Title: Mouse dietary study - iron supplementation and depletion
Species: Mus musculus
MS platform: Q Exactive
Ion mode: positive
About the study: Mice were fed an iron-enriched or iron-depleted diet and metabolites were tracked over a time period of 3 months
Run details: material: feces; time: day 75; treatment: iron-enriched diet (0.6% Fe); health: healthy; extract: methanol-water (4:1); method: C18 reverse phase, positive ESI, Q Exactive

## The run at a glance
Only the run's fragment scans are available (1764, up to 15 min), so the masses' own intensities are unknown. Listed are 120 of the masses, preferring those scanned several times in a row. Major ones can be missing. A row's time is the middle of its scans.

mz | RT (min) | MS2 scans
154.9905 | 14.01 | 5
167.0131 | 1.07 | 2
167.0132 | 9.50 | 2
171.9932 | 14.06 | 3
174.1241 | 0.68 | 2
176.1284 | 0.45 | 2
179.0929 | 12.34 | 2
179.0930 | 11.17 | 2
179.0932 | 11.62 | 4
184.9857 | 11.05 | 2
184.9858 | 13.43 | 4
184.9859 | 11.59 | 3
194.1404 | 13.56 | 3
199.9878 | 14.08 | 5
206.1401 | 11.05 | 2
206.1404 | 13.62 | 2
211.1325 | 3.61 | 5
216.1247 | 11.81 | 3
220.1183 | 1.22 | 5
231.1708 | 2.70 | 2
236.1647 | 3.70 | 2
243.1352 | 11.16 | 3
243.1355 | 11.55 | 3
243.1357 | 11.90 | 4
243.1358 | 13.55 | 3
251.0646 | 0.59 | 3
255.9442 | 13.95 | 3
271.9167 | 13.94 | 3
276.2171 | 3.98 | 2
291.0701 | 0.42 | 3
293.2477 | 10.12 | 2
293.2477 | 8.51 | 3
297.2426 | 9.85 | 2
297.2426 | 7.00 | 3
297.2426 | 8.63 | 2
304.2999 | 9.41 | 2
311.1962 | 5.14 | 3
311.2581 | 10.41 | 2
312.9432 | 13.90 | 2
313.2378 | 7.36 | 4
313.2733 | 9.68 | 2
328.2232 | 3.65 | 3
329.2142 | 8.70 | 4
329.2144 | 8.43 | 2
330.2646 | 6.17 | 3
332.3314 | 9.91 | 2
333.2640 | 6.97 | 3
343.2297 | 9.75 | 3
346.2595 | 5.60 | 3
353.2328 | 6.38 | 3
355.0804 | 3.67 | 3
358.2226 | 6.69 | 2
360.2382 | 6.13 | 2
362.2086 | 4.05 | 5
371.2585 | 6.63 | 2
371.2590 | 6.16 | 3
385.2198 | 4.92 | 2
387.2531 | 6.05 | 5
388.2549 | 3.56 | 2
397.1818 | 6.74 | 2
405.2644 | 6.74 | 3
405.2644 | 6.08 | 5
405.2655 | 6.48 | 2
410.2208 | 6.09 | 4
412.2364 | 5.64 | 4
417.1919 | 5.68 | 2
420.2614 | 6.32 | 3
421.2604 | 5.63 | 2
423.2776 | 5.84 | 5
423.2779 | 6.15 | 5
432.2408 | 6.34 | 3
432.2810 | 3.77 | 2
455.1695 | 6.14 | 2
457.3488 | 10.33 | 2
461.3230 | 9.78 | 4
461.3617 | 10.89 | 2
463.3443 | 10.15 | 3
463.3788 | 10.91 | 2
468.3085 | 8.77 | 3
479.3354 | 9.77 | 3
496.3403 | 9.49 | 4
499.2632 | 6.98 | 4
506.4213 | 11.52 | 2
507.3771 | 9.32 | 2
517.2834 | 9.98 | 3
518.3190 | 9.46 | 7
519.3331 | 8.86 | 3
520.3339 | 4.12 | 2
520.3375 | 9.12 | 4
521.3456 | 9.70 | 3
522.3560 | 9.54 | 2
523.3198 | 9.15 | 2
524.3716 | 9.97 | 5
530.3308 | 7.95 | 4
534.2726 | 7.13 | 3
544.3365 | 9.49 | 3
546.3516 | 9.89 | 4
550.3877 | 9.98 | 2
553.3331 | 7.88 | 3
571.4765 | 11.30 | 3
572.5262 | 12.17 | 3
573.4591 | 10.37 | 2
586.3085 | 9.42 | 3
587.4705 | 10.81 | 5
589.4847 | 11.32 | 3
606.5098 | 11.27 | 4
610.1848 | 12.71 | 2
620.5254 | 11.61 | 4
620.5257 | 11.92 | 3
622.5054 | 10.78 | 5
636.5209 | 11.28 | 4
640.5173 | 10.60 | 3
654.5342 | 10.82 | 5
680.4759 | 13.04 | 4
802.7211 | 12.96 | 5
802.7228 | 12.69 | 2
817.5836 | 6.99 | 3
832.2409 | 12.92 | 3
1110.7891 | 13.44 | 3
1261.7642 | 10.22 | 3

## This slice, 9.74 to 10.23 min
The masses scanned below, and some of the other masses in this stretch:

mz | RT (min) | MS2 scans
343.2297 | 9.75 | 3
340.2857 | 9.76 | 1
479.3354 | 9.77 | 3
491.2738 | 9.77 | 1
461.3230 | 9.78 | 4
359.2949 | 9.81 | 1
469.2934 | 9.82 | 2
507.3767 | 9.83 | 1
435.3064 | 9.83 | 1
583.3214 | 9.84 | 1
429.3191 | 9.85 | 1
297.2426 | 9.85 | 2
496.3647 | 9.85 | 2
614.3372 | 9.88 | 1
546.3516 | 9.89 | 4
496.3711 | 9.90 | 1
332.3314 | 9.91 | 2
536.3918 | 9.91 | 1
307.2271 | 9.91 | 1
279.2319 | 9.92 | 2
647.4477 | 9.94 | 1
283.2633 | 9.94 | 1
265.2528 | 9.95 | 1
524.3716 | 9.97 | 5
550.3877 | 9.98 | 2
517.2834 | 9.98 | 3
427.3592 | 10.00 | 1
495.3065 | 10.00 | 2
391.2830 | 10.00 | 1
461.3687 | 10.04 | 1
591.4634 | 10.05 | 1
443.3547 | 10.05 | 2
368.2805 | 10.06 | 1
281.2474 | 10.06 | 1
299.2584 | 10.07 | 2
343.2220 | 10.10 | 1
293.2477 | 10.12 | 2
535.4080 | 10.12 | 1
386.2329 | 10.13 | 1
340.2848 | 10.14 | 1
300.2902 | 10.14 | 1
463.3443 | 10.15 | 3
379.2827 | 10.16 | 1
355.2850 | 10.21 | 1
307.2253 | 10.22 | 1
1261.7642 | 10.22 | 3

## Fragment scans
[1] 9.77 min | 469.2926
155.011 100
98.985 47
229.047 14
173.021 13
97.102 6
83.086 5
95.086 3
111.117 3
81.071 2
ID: [M+H]+ of LPG O-16:1, C22H45O8P. Confidence 0.92.
Assigned peaks: 83.086 C6H11+; 97.102 C7H13+; 98.985 H4O4P+; 155.011 C3H8O5P+; 173.021 C3H10O6P+; 229.047 C6H14O7P+

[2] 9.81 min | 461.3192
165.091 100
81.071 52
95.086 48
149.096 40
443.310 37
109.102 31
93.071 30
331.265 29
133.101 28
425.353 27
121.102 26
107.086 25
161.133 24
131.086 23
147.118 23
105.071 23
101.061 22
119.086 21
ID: Neutral losses: H2O to 443.310. Low-mass fragments fit 161.133 C12H17+, 147.118 C11H15+, 133.101 C10H13+, 131.086 C10H11+, 121.102 C9H13+, 119.086 C9H11+, 109.102 C8H13+, 107.086 C8H11+, 105.071 C8H9+, 101.061 C5H9O2+, 95.086 C7H11+, 93.071 C7H9+, 81.071 C6H9+. Candidate ion formulas, none certain: C28H46O3P+, score 0.13. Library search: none.

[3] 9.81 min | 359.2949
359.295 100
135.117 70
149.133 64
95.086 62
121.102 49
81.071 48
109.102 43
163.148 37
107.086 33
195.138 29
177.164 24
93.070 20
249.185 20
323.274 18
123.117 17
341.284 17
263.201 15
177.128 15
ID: [M+H-H2O]+ of Lithocholic acid (C24H40O3); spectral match. C1CC2(C)C(CCC3C2CCC2(C)C(C(C)CCC(=O)O)CCC32)CC1O Isomers are not excluded.
Assigned peaks: 81.071 C6H9+; 93.070 C7H9+; 95.086 C7H11+; 107.086 C8H11+; 109.102 C8H13+; 121.102 C9H13+; 123.117 C9H15+; 135.117 C10H15+; 149.133 C11H17+; 163.148 C12H19+; 177.128 C12H17O+; 177.164 C13H21+; 195.138 C12H19O2+; 249.185 C16H25O2+; 263.201 C17H27O2+ (C7H12 lost); 323.274 C24H35+ (2 H2O lost); 341.284 C24H37O+ (H2O lost); 359.295 precursor

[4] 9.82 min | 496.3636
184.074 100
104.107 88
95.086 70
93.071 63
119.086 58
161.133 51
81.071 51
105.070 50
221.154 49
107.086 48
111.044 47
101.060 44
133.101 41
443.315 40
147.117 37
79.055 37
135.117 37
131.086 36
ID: Low-mass fragments fit 161.133 C12H17+, 147.117 C11H15+, 135.117 C10H15+, 133.101 C10H13+, 131.086 C10H11+, 119.086 C9H11+, 111.044 C6H7O2+, 107.086 C8H11+, 105.070 C8H9+, 104.107 C5H14NO+, 101.060 C5H9O2+, 95.086 C7H11+, 93.071 C7H9+, 81.071 C6H9+, 79.055 C6H7+. Formula: undetermined. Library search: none.

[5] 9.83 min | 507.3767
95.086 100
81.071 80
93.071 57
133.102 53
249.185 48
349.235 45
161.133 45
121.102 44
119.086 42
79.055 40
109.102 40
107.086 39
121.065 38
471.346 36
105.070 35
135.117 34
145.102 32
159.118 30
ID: Low-mass fragments fit 161.133 C12H17+, 159.118 C12H15+, 145.102 C11H13+, 135.117 C10H15+, 133.102 C10H13+, 121.102 C9H13+, 119.086 C9H11+, 109.102 C8H13+, 107.086 C8H11+, 105.070 C8H9+, 95.086 C7H11+, 93.071 C7H9+, 81.071 C6H9+, 79.055 C6H7+. Formula: undetermined. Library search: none.

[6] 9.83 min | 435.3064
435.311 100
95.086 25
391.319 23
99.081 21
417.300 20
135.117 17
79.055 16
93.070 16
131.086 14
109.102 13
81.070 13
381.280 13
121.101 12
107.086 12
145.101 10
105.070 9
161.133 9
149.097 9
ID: Neutral losses: CO2 to 391.319. Candidate ion formulas, none certain: C21H43N2O7+, score 0.68. The first would be C21H42N2O7 as [M+H]+. Assuming C21H43N2O7+: fragment formulas: 391.319 C20H43N2O5+, 161.133 C12H17+, 149.097 C10H13O+, 145.101 C11H13+, 135.117 C10H15+, 131.086 C10H11+, 121.101 C9H13+, 109.102 C8H13+, 107.086 C8H11+, 105.070 C8H9+, 99.081 C6H11O+, 95.086 C7H11+, 93.070 C7H9+, 81.070 C6H9+, 79.055 C6H7+. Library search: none.

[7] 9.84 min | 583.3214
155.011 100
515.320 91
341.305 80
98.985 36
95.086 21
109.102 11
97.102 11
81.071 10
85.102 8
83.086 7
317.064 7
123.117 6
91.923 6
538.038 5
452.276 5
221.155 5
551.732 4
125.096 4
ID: A weak lead: LPI 18:0, C27H53O12P, [M+H-H2O]+. Confidence 0.66.
Assigned peaks: 81.071 C6H9+; 83.086 C6H11+; 85.102 C6H13+; 95.086 C7H11+; 97.102 C7H13+; 98.985 H4O4P+; 109.102 C8H13+; 123.117 C9H15+; 125.096 C8H13O+; 155.011 C3H8O5P+; 221.155 C14H21O2+; 317.064 C9H18O10P+; 341.305 C21H41O3+

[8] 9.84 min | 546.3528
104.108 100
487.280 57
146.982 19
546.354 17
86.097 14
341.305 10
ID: Lipid LPC 18:0 (C26H54NO7P, [M+Na]+), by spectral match.
Assigned peaks: 86.097 C5H12N+; 104.108 C5H14NO+; 146.982 C2H5NaO4P+; 341.305 C21H41O3+; 487.280 C23H45NaO7P+ (C3H9N lost); 546.354 precursor

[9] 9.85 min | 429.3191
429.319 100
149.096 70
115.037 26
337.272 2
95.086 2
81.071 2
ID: C22H46NaO6+; most likely C22H46O6 as [M+Na]+. No structure assigned. Confidence 0.74.
Assigned peaks: 115.037 C3H8NaO3+; 149.096 C10H13O+; 429.319 precursor

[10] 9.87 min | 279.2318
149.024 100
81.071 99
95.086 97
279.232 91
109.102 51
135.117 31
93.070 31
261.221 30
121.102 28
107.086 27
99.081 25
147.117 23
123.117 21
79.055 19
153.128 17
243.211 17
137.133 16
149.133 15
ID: The ion is C18H31O2+. Confidence 1.00. Likely class: Fatty Acyls.
Assigned peaks: 79.055 C6H7+; 81.071 C6H9+; 93.070 C7H9+; 95.086 C7H11+; 99.081 C6H11O+; 107.086 C8H11+; 109.102 C8H13+; 121.102 C9H13+; 123.117 C9H15+; 135.117 C10H15+; 137.133 C10H17+; 147.117 C11H15+; 149.133 C11H17+; 153.128 C10H17O+; 243.211 C18H27+ (2 H2O lost); 261.221 C18H29O+ (H2O lost); 279.232 precursor

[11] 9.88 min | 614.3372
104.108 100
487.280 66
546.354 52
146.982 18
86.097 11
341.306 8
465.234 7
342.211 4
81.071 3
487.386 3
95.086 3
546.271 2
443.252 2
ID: Low-mass fragments fit 104.108 C5H14NO+, 86.097 C5H12N+. Formula: undetermined. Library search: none.

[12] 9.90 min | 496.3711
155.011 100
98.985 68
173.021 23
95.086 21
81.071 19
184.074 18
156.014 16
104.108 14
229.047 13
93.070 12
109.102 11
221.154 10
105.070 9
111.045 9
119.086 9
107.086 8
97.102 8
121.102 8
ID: Low-mass fragments fit 121.102 C9H13+, 119.086 C9H11+, 111.045 C6H7O2+, 109.102 C8H13+, 107.086 C8H11+, 105.070 C8H9+, 104.108 C5H14NO+, 97.102 C7H13+, 95.086 C7H11+, 93.070 C7H9+, 81.071 C6H9+. Formula: undetermined. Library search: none.

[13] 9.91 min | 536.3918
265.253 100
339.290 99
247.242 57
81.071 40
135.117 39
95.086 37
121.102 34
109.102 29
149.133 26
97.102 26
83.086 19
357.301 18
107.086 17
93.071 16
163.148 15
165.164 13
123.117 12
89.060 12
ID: Low-mass fragments fit 165.164 C12H21+, 163.148 C12H19+, 149.133 C11H17+, 135.117 C10H15+, 123.117 C9H15+, 121.102 C9H13+, 109.102 C8H13+, 107.086 C8H11+, 97.102 C7H13+, 95.086 C7H11+, 93.071 C7H9+, 89.060 C4H9O2+, 83.086 C6H11+, 81.071 C6H9+. Formula: undetermined. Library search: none.

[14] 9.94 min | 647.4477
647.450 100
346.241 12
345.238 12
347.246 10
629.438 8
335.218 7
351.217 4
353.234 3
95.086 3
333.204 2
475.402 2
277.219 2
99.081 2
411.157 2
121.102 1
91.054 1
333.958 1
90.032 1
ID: Neutral losses: H2O to 629.438. Low-mass fragments fit 121.102 C9H13+, 99.081 C6H11O+, 95.086 C7H11+, 91.054 C7H7+. Formula: undetermined. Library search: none.

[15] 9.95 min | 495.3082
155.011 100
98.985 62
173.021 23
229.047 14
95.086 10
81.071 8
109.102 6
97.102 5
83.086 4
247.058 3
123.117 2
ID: C24H48O8P+; most likely C24H47O8P as [M+H]+. No structure assigned. Confidence 0.99. Likely class: Glycerophospholipids.
Assigned peaks: 81.071 C6H9+; 95.086 C7H11+; 97.102 C7H13+; 98.985 H4O4P+; 109.102 C8H13+; 155.011 C3H8O5P+; 173.021 C3H10O6P+; 229.047 C6H14O7P+

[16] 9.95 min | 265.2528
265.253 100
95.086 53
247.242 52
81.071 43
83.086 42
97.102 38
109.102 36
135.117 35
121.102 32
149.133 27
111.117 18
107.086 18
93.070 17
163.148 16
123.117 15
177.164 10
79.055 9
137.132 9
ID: The ion is C18H33O+. Confidence 1.00.
Assigned peaks: 79.055 C6H7+; 81.071 C6H9+; 83.086 C6H11+; 93.070 C7H9+; 95.086 C7H11+; 97.102 C7H13+; 107.086 C8H11+; 109.102 C8H13+; 111.117 C8H15+; 121.102 C9H13+; 123.117 C9H15+; 135.117 C10H15+; 137.132 C10H17+; 149.133 C11H17+; 163.148 C12H19+; 177.164 C13H21+ (C5H12O lost); 247.242 C18H31+ (H2O lost); 265.253 precursor

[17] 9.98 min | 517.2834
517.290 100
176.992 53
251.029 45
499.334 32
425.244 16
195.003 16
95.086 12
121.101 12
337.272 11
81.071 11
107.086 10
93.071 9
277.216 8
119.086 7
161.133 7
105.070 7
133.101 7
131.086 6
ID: Low-mass fragments fit 161.133 C12H17+, 133.101 C10H13+, 131.086 C10H11+, 121.101 C9H13+, 119.086 C9H11+, 107.086 C8H11+, 105.070 C8H9+, 95.086 C7H11+, 93.071 C7H9+, 81.071 C6H9+. Formula: undetermined. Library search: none.

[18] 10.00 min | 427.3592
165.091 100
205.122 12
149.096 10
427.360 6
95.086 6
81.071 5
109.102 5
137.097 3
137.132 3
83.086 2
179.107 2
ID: C29H47O2+; most likely C29H46O2 as [M+H]+. No structure assigned. Confidence 0.71. Likely class: Prenol lipids.
Assigned peaks: 81.071 C6H9+; 95.086 C7H11+; 109.102 C8H13+; 149.096 C10H13O+; 165.091 C10H13O2+; 205.122 C13H17O2+; 427.360 precursor
Candidates for C29H46O2 [M+H]+, with the chance of each: 0.46 CC(C)=CCCC(C)=CCCC(C)CCCC1(C)CCc2c(C)c(O)c(C)c(C)c2O1; 0.06 CC(C)=CCCC(C)=CCCC(C)=CCCC(C)CCc1c(C)c(O)c(C)c(C)c1O; 0.48 not listed

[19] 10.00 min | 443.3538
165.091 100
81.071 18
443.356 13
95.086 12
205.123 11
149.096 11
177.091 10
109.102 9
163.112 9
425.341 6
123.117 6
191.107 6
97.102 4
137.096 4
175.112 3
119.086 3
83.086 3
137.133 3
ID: The ion is C29H47O3+. Confidence 1.00. Likely class: Prenol lipids.
Assigned peaks: 81.071 C6H9+; 95.086 C7H11+; 109.102 C8H13+; 123.117 C9H15+; 149.096 C10H13O+; 163.112 C11H15O+; 165.091 C10H13O2+; 177.091 C11H13O2+; 191.107 C12H15O2+; 205.123 C13H17O2+; 425.341 C29H45O2+ (H2O lost); 443.356 precursor
Candidates, with the chance of each: 0.09 13'-carboxy-alpha-tocopherol, Cc1c(C)c2c(c(C)c1O)CCC(C)(CCCC(C)CCCC(C)CCCC(C)C(=O)O)O2 as [M+H-H2O]+; 0.03 CC(C=O)=CCCC(C)CCCC(C)CCCC1(C)CCc2c(C)c(O)c(C)c(C)c2O1 as [M+H]+ (in silico); 0.88 not listed

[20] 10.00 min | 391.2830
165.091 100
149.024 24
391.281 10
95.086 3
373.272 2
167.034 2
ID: Best ion formula, uncertain: C24H39O4+. Confidence 0.59.
Assigned peaks: 149.024 C8H5O3+; 165.091 C10H13O2+
Candidates for C24H38O4 [M+H]+, with the chance of each: 0.11 9'-Carboxy-alpha-chromanol, Cc1c(C)c2c(c(C)c1O)CCC(C)(CCCC(C)CCCC(C)C(=O)O)O2; 0.07 Apocholic acid, CC(CCC(=O)O)C1CCC2=C3CCC4CC(O)CCC4(C)C3CC(O)C21C; 0.82 not listed

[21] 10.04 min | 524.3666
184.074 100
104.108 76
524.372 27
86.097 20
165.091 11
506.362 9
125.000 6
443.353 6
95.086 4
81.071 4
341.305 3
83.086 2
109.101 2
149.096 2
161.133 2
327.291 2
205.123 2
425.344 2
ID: Elutes with scan 8, and the two masses fit one molecule, C26H54NO7P, as [M+Na]+ there and [M+H]+ here. Going by this scan only: Low-mass fragments fit 104.108 C5H14NO+, 86.097 C5H12N+. Formula: undetermined. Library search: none.

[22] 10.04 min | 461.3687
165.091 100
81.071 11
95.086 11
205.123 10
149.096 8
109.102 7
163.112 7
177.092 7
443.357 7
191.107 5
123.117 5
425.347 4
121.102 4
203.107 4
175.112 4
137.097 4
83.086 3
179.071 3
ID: Low-mass fragments fit 109.102 C8H13+, 95.086 C7H11+, 81.071 C6H9+. Formula: undetermined. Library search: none.

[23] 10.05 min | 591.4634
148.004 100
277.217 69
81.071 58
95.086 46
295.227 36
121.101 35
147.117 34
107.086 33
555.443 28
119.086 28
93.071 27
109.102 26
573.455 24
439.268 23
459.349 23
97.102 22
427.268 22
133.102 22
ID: The ion is C36H63O6+. Confidence 0.99.
Assigned peaks: 81.071 C6H9+; 93.071 C7H9+; 95.086 C7H11+; 97.102 C7H13+; 107.086 C8H11+; 109.102 C8H13+; 119.086 C9H11+; 121.101 C9H13+; 133.102 C10H13+; 147.117 C11H15+; 277.217 C18H29O2+; 295.227 C18H31O3+; 459.349 C29H47O4+; 555.443 C36H59O4+ (2 H2O lost); 573.455 C36H61O5+ (H2O lost)

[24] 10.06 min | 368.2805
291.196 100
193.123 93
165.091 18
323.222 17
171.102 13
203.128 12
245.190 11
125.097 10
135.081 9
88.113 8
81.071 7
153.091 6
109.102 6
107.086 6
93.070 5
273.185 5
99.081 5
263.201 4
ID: C21H38NO4+; most likely C21H34O4 as [M+NH4]+. No structure assigned. Confidence 0.82.
Assigned peaks: 81.071 C6H9+; 93.070 C7H9+; 99.081 C6H11O+; 107.086 C8H11+; 109.102 C8H13+; 125.097 C8H13O+; 135.081 C9H11O+; 153.091 C9H13O2+; 165.091 C10H13O2+; 171.102 C9H15O3+; 193.123 C12H17O2+; 273.185 C18H25O2+; 291.196 C18H27O3+; 323.222 C19H31O4+ (C2H7N lost)

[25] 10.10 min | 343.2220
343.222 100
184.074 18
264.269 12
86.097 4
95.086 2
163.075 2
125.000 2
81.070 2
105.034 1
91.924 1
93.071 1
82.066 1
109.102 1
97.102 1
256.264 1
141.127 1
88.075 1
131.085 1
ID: Low-mass fragments fit 109.102 C8H13+, 97.102 C7H13+, 95.086 C7H11+, 93.071 C7H9+, 86.097 C5H12N+, 82.066 C5H8N+, 81.070 C6H9+. Formula: undetermined. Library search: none.

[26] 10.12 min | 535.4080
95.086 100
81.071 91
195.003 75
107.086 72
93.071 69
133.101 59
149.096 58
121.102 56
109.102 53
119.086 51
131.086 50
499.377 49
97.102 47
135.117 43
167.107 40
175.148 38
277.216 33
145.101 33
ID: Low-mass fragments fit 145.101 C11H13+, 135.117 C10H15+, 133.101 C10H13+, 131.086 C10H11+, 121.102 C9H13+, 119.086 C9H11+, 109.102 C8H13+, 107.086 C8H11+, 97.102 C7H13+, 95.086 C7H11+, 93.071 C7H9+, 81.071 C6H9+. Formula: undetermined. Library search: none.

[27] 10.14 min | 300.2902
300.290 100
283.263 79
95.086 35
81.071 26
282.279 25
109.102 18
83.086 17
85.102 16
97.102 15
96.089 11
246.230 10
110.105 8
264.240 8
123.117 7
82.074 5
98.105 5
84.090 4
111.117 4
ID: Likely Palmitoylethanolamide, CCCCCCCCCCCCCCCC(=O)NCCO or a close isomer (C18H37NO2, [M+H]+). Confidence 0.73.
Assigned peaks: 81.071 C6H9+; 83.086 C6H11+; 85.102 C6H13+; 95.086 C7H11+; 97.102 C7H13+; 109.102 C8H13+; 111.117 C8H15+; 123.117 C9H15+; 282.279 C18H36NO+ (H2O lost); 283.263 C18H35O2+ (NH3 lost); 300.290 precursor

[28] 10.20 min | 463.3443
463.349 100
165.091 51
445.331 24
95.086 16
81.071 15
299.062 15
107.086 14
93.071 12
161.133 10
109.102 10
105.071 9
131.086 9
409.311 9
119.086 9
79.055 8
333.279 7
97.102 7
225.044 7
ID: Low-mass fragments fit 161.133 C12H17+, 131.086 C10H11+, 119.086 C9H11+, 109.102 C8H13+, 107.086 C8H11+, 105.071 C8H9+, 97.102 C7H13+, 95.086 C7H11+, 93.071 C7H9+, 81.071 C6H9+, 79.055 C6H7+. Formula: undetermined. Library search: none. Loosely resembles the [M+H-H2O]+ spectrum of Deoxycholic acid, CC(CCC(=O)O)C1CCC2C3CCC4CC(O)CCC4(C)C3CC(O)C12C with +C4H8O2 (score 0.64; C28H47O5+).

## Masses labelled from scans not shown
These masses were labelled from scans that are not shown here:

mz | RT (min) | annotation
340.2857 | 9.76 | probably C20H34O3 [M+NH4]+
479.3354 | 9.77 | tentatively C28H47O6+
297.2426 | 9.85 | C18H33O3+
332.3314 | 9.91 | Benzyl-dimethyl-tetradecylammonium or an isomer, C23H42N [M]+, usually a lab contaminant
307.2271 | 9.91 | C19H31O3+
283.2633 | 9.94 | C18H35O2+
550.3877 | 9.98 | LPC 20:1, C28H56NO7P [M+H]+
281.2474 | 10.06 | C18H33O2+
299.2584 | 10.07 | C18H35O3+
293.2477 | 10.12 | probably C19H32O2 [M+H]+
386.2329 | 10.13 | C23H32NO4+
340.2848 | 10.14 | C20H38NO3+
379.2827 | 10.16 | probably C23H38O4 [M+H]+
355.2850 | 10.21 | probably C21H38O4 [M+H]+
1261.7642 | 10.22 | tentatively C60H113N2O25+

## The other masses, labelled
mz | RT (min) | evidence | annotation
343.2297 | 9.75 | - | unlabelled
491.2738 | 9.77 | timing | probably [M+Na]+ of the molecule that gives 469.2934 (LPG O-16:1)
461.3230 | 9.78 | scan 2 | unlabelled
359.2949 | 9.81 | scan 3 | putatively Lithocholic acid, C24H40O3 [M+H-H2O]+
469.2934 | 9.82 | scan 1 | LPG O-16:1, C22H45O8P [M+H]+
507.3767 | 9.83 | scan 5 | unlabelled
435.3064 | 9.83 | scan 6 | unlabelled
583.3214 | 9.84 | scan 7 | tentatively LPI 18:0, C27H53O12P [M+H-H2O]+
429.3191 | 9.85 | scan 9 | probably C22H46O6 [M+Na]+
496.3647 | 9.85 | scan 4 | unlabelled
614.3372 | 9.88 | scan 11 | unlabelled
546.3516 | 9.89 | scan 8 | putatively LPC 18:0, C26H54NO7P [M+Na]+
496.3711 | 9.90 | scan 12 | unlabelled
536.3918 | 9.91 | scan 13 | unlabelled
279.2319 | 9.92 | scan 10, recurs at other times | C18H31O2+ (perhaps background, or a peak's tail)
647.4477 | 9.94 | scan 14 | unlabelled
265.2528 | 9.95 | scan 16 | C18H33O+
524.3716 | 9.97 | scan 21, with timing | probably [M+H]+ of the molecule that gives 546.3516 (putatively LPC 18:0)
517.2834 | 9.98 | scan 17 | unlabelled
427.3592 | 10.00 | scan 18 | probably C29H46O2 [M+H]+
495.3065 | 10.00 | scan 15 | probably C24H47O8P [M+H]+
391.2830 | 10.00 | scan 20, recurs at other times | tentatively C24H39O4+ (perhaps background, or a peak's tail)
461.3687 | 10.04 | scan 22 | unlabelled
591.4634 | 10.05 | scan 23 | C36H63O6+
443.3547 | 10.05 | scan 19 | C29H47O3+
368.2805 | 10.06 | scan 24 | probably C21H34O4 [M+NH4]+
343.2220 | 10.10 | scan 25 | unlabelled
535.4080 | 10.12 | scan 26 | unlabelled
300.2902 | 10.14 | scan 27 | likely Palmitoylethanolamide or an isomer, C18H37NO2 [M+H]+
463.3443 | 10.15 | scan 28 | unlabelled
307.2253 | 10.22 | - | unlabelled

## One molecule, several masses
- At 9.82 min, 2 masses probably come from one molecule, LPG O-16:1 (C22H45O8P): 469.2934 [M+H]+ and 491.2738 [M+Na]+.
- At 9.89 min, 2 masses probably come from one molecule, putatively LPC 18:0 (C26H54NO7P): 546.3516 [M+Na]+ and 524.3716 [M+H]+.